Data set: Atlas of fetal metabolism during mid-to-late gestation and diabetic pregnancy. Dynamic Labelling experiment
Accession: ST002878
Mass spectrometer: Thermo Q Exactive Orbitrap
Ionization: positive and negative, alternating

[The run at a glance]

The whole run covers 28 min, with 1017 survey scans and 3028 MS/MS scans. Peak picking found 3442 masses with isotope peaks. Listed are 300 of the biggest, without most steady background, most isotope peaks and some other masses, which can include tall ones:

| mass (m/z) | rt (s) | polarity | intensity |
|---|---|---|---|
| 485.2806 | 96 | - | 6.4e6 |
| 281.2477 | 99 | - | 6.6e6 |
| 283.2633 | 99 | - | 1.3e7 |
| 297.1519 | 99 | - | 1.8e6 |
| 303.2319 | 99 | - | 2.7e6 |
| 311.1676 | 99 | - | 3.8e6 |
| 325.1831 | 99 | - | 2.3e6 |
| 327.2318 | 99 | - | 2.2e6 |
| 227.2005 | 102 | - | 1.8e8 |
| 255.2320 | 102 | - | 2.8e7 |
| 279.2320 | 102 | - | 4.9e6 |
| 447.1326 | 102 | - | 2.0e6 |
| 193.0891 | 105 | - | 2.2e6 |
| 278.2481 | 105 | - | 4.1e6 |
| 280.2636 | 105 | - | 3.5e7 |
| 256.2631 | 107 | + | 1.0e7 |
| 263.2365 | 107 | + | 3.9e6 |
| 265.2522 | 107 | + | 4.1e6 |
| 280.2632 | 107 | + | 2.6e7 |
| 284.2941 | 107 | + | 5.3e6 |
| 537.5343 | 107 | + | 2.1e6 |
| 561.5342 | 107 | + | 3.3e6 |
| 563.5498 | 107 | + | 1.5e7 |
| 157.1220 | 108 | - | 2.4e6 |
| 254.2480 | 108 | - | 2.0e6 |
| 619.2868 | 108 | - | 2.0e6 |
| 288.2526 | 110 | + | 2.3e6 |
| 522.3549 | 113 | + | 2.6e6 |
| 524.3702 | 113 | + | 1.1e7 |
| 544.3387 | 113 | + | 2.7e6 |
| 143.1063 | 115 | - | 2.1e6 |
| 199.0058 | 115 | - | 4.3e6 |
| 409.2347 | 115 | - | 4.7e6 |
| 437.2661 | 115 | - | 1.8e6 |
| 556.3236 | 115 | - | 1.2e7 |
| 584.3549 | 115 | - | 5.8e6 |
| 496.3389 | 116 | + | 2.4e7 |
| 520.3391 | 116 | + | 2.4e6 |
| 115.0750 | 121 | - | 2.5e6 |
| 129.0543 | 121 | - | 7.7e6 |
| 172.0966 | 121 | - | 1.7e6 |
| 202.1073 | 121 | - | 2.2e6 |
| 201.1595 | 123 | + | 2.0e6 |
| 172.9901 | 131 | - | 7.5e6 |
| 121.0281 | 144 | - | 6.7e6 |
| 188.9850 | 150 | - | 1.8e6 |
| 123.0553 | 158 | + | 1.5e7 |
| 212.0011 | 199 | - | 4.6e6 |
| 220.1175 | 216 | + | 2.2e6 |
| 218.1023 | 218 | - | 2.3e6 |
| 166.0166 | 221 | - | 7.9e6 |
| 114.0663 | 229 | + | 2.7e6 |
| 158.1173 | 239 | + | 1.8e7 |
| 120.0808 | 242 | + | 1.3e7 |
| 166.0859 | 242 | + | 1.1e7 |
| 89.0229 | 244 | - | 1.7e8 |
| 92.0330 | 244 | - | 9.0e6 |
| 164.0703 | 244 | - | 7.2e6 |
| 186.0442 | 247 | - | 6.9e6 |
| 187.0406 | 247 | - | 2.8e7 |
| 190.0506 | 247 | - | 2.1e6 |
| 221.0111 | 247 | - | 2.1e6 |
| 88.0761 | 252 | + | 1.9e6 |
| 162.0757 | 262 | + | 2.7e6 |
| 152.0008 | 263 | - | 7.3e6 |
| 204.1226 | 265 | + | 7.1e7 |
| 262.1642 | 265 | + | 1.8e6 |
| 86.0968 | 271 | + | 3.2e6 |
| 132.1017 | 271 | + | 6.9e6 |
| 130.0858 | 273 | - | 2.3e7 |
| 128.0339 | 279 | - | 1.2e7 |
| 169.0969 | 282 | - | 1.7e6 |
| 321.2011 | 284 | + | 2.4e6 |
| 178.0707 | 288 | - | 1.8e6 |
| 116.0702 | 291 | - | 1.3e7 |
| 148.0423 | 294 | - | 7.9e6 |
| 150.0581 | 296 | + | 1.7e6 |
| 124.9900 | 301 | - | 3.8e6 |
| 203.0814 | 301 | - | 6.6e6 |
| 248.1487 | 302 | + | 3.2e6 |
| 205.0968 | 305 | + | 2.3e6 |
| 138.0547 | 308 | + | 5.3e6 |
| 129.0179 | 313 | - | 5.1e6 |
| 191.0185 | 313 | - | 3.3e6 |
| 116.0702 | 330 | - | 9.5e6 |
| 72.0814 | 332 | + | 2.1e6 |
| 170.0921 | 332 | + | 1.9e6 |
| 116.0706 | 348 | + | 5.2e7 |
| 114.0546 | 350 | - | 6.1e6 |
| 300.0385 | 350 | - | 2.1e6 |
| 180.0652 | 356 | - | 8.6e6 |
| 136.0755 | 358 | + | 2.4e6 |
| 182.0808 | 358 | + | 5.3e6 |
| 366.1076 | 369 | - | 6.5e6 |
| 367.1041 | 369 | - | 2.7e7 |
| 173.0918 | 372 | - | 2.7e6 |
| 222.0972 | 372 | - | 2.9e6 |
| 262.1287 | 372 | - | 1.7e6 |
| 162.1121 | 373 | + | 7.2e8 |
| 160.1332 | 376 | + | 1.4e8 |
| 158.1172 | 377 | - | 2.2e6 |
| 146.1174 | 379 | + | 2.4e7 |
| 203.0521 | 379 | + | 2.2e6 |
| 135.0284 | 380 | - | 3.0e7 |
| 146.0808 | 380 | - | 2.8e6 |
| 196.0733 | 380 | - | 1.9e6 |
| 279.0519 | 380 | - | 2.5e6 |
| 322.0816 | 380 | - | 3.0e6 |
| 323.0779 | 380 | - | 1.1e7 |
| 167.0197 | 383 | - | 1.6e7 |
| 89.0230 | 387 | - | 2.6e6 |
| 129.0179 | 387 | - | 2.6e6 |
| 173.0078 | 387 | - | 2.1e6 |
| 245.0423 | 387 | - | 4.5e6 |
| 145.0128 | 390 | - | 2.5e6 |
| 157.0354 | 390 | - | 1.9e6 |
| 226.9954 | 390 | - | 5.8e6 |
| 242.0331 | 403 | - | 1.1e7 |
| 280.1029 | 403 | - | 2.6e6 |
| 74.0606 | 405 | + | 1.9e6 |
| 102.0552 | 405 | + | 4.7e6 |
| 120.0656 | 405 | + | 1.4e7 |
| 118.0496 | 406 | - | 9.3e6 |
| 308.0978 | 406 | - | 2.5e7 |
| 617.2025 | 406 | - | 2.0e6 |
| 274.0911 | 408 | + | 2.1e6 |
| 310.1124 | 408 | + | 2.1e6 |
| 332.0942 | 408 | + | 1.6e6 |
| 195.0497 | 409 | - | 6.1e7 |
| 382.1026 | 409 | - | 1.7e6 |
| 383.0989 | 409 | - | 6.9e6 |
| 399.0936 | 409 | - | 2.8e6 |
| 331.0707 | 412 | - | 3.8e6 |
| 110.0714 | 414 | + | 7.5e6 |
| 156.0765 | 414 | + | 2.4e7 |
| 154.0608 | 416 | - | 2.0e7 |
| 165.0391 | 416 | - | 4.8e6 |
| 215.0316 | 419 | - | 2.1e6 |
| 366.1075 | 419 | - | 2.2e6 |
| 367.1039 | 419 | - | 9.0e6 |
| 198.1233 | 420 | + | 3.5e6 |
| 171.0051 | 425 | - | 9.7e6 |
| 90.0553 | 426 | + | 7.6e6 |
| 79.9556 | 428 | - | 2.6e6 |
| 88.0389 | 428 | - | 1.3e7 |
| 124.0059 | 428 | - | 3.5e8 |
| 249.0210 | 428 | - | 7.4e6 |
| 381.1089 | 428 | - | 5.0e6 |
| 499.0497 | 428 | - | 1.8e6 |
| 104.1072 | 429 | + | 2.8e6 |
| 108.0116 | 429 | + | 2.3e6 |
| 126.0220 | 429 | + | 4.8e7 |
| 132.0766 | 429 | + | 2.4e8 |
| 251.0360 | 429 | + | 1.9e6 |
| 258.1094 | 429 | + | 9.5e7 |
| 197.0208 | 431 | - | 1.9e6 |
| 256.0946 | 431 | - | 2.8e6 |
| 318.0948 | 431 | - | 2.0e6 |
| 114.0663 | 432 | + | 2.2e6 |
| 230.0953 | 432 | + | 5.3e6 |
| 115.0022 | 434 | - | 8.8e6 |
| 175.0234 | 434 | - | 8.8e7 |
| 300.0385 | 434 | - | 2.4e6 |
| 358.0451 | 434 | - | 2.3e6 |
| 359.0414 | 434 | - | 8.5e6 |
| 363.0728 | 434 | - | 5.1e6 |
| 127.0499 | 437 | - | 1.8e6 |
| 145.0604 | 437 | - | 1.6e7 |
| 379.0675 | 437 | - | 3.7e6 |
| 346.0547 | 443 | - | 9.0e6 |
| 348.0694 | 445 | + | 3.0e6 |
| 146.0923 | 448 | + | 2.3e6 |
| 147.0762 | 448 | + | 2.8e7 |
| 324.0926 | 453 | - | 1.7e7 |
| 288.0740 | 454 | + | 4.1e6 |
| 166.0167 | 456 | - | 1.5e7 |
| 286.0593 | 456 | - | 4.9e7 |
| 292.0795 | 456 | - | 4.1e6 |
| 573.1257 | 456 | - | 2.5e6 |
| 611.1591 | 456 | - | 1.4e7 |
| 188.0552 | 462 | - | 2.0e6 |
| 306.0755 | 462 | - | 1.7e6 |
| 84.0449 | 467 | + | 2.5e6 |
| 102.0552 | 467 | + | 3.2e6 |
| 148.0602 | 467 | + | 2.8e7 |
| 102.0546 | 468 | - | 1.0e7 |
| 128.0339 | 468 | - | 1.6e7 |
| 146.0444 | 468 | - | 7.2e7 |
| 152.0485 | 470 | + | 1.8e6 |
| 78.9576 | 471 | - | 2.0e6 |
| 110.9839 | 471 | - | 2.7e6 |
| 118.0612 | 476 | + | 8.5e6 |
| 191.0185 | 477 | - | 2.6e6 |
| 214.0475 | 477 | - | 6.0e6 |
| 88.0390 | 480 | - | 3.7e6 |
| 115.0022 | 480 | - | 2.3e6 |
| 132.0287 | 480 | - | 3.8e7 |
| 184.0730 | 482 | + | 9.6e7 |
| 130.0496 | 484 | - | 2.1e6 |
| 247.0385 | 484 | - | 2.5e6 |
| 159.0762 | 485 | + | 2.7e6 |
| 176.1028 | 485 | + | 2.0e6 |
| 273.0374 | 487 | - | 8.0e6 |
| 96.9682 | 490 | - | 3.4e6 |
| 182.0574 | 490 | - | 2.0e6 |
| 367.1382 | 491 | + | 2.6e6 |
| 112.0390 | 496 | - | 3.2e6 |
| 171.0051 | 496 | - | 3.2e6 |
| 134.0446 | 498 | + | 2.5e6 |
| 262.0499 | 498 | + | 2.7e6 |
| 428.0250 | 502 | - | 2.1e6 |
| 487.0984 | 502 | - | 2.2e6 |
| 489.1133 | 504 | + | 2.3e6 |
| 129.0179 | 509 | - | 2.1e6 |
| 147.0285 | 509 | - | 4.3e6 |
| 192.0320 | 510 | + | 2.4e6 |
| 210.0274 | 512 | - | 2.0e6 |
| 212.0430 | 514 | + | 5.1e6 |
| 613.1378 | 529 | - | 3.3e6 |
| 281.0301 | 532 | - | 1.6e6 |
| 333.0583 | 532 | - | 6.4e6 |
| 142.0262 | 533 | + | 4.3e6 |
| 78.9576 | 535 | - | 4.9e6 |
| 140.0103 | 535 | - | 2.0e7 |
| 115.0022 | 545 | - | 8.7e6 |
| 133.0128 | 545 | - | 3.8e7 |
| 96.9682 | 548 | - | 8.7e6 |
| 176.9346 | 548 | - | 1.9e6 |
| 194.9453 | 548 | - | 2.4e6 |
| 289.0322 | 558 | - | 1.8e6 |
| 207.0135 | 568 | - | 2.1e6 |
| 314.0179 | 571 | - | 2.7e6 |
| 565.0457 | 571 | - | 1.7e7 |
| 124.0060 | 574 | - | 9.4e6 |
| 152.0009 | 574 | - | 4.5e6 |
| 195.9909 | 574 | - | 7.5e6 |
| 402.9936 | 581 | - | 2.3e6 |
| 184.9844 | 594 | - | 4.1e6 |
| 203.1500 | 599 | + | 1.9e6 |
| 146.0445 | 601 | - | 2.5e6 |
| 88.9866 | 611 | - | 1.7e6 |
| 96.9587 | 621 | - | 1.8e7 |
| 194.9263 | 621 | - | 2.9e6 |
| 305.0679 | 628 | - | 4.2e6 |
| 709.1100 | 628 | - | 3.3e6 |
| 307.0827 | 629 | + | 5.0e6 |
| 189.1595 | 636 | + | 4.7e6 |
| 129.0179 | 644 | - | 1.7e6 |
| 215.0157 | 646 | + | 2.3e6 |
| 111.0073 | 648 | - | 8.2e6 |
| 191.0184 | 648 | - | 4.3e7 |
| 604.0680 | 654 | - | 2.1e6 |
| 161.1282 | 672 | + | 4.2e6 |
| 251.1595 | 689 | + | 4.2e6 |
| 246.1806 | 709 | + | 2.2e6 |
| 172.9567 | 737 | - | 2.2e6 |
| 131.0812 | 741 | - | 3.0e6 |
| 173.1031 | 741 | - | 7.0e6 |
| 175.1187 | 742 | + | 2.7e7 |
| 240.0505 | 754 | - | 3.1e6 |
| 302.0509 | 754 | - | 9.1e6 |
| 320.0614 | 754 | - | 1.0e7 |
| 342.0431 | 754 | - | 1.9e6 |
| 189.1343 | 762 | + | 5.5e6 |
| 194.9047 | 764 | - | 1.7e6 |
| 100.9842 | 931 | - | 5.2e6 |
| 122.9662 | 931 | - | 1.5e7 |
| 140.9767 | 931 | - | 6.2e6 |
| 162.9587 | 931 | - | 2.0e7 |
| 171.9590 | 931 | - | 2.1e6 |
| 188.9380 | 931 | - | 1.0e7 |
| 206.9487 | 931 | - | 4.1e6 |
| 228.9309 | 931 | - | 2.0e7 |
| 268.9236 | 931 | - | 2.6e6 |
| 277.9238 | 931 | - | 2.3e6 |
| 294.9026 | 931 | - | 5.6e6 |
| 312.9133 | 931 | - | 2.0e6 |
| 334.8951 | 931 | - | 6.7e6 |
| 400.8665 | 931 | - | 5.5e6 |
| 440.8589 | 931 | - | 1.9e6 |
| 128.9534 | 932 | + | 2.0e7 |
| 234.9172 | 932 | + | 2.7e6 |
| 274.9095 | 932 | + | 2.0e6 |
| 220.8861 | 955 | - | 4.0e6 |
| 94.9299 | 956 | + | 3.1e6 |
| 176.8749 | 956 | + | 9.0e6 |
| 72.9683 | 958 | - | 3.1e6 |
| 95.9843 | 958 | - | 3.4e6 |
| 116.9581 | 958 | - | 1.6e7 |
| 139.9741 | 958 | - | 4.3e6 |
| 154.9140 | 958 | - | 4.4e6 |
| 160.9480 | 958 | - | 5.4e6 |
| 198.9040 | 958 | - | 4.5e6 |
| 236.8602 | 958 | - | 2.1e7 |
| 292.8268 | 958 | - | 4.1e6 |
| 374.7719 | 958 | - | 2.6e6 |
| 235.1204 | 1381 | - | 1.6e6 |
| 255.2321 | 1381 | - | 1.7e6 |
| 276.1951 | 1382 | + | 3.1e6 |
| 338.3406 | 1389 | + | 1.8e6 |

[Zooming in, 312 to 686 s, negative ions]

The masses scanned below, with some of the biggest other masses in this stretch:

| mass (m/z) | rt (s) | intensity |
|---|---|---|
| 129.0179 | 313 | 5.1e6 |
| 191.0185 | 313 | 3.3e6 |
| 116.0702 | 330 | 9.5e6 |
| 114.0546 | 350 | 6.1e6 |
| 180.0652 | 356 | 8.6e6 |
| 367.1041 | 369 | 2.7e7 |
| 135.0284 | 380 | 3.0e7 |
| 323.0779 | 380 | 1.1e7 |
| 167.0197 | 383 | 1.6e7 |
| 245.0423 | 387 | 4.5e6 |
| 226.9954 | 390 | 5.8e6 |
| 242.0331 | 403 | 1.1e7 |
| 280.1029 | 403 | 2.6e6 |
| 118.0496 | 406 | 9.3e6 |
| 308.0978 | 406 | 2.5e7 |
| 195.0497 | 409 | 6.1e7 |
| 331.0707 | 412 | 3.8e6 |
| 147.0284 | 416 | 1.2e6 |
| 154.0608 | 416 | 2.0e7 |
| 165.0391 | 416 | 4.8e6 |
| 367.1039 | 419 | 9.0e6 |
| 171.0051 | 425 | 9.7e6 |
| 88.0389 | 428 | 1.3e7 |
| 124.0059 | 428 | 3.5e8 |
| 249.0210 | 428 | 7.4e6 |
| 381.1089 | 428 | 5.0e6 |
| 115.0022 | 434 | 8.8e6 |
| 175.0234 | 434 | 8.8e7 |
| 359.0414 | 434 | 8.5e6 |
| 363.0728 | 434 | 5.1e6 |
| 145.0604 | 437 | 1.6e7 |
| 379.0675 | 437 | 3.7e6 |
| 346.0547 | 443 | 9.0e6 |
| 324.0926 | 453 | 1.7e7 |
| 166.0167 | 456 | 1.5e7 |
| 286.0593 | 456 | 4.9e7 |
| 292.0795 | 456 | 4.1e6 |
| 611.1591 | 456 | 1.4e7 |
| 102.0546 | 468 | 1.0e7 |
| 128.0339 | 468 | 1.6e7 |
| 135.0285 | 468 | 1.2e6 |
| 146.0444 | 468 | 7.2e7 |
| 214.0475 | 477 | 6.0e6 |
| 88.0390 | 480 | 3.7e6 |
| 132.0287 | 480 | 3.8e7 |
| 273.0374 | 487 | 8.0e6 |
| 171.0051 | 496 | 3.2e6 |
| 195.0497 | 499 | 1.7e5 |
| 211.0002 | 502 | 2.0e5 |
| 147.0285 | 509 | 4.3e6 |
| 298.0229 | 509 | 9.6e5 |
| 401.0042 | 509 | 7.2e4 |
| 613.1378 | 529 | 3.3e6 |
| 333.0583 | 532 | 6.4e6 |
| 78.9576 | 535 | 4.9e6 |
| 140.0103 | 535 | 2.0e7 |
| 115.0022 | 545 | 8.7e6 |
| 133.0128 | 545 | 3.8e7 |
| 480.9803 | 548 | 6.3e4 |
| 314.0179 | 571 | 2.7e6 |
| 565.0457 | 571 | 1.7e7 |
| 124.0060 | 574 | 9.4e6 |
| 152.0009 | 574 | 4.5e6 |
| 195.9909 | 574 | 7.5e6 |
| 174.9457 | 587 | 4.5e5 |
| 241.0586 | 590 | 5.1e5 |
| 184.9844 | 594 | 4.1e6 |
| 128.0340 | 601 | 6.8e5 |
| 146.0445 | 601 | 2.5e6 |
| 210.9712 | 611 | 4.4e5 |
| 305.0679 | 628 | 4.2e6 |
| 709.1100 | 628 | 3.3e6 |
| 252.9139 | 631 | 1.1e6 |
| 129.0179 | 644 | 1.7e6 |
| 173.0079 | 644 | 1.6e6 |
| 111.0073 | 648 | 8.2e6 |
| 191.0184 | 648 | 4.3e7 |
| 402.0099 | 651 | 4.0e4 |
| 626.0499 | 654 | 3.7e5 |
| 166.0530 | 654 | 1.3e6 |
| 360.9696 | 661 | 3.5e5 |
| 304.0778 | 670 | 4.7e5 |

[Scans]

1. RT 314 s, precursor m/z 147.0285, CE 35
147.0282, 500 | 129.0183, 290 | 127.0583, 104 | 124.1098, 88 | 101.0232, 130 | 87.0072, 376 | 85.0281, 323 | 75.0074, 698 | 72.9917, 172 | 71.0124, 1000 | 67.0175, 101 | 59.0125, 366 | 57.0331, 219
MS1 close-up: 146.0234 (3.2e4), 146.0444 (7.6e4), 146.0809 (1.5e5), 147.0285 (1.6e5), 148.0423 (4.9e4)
Precursor loses H2O to 129.0183, CH2O2 to 101.0232, C2H4O2 to 87.0072.

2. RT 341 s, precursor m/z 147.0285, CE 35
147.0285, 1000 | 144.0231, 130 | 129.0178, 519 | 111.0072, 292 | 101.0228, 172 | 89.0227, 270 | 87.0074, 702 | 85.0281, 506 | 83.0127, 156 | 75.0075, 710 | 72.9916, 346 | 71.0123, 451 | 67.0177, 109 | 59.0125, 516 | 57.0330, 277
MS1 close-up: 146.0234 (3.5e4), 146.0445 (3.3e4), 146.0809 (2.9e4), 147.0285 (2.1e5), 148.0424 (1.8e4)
The ion is C5H7O5-.

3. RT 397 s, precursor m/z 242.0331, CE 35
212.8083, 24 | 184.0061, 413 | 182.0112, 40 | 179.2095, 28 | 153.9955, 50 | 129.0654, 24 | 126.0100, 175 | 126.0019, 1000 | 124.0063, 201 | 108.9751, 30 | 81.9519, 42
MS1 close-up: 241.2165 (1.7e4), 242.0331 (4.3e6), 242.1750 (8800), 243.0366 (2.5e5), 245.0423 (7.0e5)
Likely iron adduct ion: FeC6H15N2O3Na-. Estimated probability 0.64.

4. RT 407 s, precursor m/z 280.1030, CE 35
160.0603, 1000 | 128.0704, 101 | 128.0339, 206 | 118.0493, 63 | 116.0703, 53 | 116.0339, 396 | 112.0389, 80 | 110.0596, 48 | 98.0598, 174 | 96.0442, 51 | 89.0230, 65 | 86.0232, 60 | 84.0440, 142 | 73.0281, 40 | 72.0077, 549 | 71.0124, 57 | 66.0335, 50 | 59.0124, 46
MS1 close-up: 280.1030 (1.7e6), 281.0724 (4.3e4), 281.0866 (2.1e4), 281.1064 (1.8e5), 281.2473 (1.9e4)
Likely formula C10H19NO8 ([M-H]-, ion C10H18NO8-).

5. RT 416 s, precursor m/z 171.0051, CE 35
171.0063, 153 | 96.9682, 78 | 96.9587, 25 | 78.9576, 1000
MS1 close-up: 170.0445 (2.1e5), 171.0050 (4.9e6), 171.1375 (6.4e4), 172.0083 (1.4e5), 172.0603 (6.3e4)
[M-H]- of C3H9O6P; best candidate, uncertain: Glycerol 3-phosphate, O=P(O)(O)OCC(O)CO.

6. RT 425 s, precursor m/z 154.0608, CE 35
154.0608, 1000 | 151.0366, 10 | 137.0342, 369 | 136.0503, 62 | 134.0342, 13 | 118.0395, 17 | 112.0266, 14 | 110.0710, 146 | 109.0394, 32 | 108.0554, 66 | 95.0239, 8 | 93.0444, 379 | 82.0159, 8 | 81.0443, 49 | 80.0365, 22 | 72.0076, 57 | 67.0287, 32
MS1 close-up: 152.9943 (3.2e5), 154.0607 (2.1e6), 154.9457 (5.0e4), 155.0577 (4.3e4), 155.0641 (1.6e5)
The ion is C6H8N3O2-. This scan alone may not settle the call.

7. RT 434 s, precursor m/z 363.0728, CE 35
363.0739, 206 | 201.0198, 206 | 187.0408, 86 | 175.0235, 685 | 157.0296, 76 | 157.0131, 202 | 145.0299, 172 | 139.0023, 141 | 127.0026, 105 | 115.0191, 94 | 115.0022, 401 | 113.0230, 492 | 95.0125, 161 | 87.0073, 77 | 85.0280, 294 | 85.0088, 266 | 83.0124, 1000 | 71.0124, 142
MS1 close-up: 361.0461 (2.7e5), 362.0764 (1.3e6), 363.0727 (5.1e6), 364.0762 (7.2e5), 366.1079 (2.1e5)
Best ion formula, uncertain: C17H15O9-.

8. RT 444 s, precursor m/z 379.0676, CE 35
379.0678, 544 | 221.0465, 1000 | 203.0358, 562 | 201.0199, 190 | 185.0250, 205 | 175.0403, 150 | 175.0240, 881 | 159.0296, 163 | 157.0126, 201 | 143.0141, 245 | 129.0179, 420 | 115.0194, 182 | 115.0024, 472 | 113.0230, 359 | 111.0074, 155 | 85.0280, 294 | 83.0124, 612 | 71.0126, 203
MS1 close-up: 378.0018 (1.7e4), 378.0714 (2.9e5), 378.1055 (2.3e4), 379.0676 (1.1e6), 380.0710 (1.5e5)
Best ion formula, uncertain: C17H15O10-. Estimated probability 0.77.
Peak assignments:
  379.0678 = C17H15O10- precursor
  221.0465 = C11H9O5-
  203.0358 = C11H7O4-
  175.0403 = C10H7O3-
  175.0240 = C6H7O6-
  159.0296 = C6H7O5-

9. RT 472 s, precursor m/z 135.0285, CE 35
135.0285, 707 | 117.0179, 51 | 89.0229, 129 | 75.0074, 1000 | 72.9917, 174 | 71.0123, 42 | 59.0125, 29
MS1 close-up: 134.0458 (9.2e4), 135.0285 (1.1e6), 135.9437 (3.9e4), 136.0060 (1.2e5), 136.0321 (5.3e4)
The ion is C4H7O5-.

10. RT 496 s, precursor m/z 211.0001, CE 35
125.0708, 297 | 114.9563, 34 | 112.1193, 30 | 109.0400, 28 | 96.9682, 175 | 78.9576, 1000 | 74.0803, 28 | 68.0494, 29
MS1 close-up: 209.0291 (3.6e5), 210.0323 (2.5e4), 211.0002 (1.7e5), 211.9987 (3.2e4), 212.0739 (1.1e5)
Likely inorganic or metal-containing ion. Estimated probability 0.80.

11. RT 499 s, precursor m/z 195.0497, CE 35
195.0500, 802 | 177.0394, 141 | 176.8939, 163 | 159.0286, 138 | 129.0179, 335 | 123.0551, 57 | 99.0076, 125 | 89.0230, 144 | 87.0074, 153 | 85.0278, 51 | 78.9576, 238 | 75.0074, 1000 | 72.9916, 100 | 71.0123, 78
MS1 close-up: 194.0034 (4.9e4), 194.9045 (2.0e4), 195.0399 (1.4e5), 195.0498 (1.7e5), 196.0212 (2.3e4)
The ion is C6H11O7-. This scan alone may not settle the call. The spectrum may be mixed.

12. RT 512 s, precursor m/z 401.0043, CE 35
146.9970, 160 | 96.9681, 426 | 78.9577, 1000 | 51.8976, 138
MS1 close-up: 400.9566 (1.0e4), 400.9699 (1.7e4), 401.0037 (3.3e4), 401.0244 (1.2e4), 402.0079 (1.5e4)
Likely inorganic or metal-containing ion. Estimated probability 0.65. The spectrum may be mixed.

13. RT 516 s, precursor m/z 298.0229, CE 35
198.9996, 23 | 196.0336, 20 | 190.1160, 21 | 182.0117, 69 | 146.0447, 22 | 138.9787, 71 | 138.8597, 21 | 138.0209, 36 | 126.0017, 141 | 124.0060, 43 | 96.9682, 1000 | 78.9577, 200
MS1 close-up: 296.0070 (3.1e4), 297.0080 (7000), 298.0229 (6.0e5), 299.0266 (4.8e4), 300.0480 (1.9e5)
Likely inorganic or metal-containing ion. Estimated probability 0.80.

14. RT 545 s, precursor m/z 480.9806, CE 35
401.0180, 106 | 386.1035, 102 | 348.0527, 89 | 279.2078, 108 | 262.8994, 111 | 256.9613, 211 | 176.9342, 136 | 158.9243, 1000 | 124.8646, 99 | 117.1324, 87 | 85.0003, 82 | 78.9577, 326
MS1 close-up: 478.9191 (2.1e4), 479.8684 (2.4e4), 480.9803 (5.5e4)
The ion is C10H16N2O14P3-. Some main peaks are unassigned, so the spectrum may be mixed.

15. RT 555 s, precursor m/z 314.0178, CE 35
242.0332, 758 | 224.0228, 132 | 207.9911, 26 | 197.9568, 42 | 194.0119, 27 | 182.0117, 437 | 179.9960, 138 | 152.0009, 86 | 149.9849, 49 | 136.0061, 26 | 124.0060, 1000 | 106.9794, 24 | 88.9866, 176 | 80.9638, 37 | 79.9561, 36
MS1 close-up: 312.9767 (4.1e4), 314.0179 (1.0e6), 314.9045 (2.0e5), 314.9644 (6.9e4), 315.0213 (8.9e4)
The ion is C8H12NO10S-. Estimated probability 0.93.
Peak assignments:
  242.0332 = C6H12NO7S- (C2O3 lost)
  224.0228 = C6H10NO6S- (C2H2O4 lost)
  182.0117 = C4H8NO5S-
  179.9960 = C4H6NO5S-

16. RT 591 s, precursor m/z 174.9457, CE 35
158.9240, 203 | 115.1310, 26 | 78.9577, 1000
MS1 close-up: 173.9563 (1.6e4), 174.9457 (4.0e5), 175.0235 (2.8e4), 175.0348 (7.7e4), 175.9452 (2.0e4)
Likely inorganic or metal-containing ion. Estimated probability 0.65.

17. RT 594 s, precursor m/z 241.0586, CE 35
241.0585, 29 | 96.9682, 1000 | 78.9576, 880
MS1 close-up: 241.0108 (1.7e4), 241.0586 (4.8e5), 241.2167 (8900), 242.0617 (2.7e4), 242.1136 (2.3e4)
Likely formula C6H15N2O6P ([M-H]-, ion C6H14N2O6P-).

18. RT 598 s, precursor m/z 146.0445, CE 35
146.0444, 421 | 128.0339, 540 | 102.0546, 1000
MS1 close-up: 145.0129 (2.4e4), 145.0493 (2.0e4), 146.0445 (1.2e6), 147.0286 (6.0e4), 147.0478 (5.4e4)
The ion is C5H8NO4-. This scan alone may not settle the call.

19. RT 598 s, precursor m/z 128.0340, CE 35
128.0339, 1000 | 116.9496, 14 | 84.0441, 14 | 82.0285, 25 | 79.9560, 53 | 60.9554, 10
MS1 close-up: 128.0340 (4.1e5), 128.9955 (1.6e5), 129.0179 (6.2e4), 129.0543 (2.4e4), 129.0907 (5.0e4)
Precursor loses CO2 to 84.0441, CH2O2 to 82.0285.

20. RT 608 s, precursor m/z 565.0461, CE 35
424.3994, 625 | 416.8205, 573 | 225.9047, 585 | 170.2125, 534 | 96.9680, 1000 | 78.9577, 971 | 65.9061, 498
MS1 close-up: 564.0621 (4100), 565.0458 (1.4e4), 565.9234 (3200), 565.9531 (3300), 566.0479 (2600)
The ion is C15H23N2O17P2-. Some main peaks are unassigned, so the spectrum may be mixed.

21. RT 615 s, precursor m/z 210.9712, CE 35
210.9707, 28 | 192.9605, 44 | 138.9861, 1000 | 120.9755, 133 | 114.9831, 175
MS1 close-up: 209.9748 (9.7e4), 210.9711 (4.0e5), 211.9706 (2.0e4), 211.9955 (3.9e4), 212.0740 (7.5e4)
Likely inorganic or metal-containing ion. Estimated probability 0.80.

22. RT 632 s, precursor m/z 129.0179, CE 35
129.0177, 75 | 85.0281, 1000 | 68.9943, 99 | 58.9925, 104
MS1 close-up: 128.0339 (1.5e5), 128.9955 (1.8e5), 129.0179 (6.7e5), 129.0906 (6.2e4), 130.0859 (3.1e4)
Best ion formula, uncertain: C5H5O4-.

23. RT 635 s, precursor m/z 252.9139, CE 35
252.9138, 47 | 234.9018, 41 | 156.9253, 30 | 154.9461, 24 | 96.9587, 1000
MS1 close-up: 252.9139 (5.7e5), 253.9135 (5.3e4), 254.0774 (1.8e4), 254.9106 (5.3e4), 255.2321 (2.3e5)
Likely inorganic or metal-containing ion. Estimated probability 0.80.

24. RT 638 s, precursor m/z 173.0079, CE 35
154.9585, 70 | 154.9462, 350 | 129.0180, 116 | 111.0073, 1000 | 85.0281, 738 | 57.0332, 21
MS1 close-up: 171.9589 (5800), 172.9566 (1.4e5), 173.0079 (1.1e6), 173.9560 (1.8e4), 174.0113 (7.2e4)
Best ion formula, uncertain: C6H5O6-. This scan alone may not settle the call.

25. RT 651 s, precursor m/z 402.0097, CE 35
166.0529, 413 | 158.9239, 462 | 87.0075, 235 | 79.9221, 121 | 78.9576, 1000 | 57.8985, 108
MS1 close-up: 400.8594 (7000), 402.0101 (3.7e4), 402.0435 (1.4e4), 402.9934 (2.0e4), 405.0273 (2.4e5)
[M-H]- of C9H15N3O11P2, probably Cytidine 5'-diphosphate, N=c1ccn(C2OC(COP(=O)(O)OP(=O)(O)O)C(O)C2O)c(O)n1.

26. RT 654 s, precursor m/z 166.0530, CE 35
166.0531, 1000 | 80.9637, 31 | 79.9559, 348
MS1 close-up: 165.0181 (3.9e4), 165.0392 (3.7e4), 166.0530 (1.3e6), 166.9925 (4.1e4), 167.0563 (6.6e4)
Best ion formula, uncertain: C7H9N3P-. Possibly formed in the source.

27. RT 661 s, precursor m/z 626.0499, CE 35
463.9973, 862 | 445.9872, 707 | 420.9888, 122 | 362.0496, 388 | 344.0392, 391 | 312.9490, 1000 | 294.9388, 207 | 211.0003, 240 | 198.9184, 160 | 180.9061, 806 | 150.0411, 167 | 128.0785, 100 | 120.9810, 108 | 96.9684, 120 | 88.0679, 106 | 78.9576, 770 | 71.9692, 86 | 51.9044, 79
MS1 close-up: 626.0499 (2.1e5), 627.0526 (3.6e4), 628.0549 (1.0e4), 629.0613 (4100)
Likely Guanosine diphosphate mannose, Nc1nc2c(ncn2C2OC(COP(=O)(O)OP(=O)(O)OC3OC(CO)C(O)C(O)C3O)C(O)C2O)c(=O)[nH]1 or a close isomer (C16H25N5O16P2, [M+Na-2H]-). Estimated probability 0.87. Likely class: Purine nucleotides. This ion alone may not settle the call.

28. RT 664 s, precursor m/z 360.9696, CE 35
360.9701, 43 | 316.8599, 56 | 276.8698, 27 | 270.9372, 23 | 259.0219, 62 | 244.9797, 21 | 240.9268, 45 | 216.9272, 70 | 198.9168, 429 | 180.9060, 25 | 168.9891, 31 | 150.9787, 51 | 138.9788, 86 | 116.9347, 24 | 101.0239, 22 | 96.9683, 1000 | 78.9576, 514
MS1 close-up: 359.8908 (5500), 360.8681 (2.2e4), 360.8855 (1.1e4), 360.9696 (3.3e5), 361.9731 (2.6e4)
Likely inorganic or metal-containing ion. Estimated probability 0.80.

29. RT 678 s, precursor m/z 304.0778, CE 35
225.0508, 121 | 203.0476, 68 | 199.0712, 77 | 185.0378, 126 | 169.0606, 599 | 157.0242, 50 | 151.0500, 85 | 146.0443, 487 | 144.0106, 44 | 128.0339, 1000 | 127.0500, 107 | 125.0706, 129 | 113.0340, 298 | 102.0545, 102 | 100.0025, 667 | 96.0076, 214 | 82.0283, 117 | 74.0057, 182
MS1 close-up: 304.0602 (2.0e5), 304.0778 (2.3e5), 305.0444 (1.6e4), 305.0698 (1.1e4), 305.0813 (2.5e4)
Likely formula C10H15N3O8 ([M-H]-, ion C10H14N3O8-).

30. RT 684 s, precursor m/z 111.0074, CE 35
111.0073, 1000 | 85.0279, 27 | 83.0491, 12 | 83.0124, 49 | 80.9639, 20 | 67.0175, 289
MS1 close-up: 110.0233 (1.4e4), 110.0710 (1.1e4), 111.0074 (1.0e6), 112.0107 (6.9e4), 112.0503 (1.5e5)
Precursor loses CO to 83.0124, CO2 to 67.0175.

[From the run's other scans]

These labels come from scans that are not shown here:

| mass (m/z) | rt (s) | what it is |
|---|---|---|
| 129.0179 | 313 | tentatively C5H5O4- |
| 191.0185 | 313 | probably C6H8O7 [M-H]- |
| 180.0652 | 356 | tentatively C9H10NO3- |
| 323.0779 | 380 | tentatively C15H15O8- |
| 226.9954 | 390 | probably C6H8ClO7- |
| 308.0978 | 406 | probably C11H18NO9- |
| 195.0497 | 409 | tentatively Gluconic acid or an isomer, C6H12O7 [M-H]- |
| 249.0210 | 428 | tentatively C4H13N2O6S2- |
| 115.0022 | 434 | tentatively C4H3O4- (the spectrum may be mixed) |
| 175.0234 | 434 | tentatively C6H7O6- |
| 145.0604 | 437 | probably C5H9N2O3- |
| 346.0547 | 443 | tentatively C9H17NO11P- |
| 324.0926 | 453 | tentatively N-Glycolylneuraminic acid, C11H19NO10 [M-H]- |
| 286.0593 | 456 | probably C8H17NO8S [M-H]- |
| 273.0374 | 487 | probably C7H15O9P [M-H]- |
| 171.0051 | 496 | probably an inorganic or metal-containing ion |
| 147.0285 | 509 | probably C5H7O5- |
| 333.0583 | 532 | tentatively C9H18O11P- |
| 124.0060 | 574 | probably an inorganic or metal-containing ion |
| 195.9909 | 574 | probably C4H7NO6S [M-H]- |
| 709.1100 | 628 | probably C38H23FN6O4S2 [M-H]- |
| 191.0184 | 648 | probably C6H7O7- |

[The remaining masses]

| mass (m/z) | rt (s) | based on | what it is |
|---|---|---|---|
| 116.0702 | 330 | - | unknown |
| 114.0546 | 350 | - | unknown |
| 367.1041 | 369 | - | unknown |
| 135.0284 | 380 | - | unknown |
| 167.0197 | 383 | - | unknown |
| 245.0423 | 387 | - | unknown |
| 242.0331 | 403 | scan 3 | probably an iron adduct ion |
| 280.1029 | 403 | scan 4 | probably C10H19NO8 [M-H]- |
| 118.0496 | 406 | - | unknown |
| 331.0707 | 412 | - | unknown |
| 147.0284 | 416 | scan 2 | probably C5H7O5- |
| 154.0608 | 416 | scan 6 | probably C6H8N3O2- |
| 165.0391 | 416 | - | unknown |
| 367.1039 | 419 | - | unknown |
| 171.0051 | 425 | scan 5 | tentatively Glycerol 3-phosphate, C3H9O6P [M-H]- |
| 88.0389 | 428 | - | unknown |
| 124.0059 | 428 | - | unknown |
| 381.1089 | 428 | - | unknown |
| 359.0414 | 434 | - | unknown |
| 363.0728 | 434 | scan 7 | tentatively C17H15O9- |
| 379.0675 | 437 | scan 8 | tentatively C17H15O10- |
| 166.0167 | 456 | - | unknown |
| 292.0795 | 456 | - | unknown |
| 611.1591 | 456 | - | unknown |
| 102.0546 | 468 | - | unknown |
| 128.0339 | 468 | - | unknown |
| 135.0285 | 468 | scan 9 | probably C4H7O5- |
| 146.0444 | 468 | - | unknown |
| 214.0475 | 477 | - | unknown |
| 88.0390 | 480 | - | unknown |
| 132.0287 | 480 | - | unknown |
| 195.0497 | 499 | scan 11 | probably C6H11O7- (the spectrum may be mixed) |
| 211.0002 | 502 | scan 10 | probably an inorganic or metal-containing ion |
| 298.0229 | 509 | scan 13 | probably an inorganic or metal-containing ion |
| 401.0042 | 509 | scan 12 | probably an inorganic or metal-containing ion |
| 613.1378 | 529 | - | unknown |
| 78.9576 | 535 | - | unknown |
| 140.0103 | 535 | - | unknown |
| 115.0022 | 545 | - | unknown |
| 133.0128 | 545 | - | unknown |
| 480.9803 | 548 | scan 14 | probably C10H16N2O14P3- (the spectrum may be mixed) |
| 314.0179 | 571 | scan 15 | C8H12NO10S- |
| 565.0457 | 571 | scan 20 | probably C15H23N2O17P2- (the spectrum may be mixed) |
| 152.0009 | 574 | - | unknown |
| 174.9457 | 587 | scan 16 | probably an inorganic or metal-containing ion |
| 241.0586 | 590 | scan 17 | probably C6H15N2O6P [M-H]- |
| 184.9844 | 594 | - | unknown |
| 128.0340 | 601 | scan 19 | unknown |
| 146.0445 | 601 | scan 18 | probably C5H8NO4- |
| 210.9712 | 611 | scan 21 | probably an inorganic or metal-containing ion |
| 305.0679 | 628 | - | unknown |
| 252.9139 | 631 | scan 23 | probably an inorganic or metal-containing ion |
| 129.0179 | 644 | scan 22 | tentatively C5H5O4- |
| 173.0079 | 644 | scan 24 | tentatively C6H5O6- |
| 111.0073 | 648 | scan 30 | unknown |
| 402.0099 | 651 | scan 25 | likely Cytidine 5'-diphosphate, C9H15N3O11P2 [M-H]- |
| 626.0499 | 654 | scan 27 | likely Guanosine diphosphate mannose or an isomer, C16H25N5O16P2 [M+Na-2H]- |
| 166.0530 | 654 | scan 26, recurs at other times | tentatively C7H9N3P- (perhaps background, or a peak's tail) |
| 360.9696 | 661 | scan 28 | probably an inorganic or metal-containing ion |
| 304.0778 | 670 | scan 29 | probably C10H15N3O8 [M-H]- |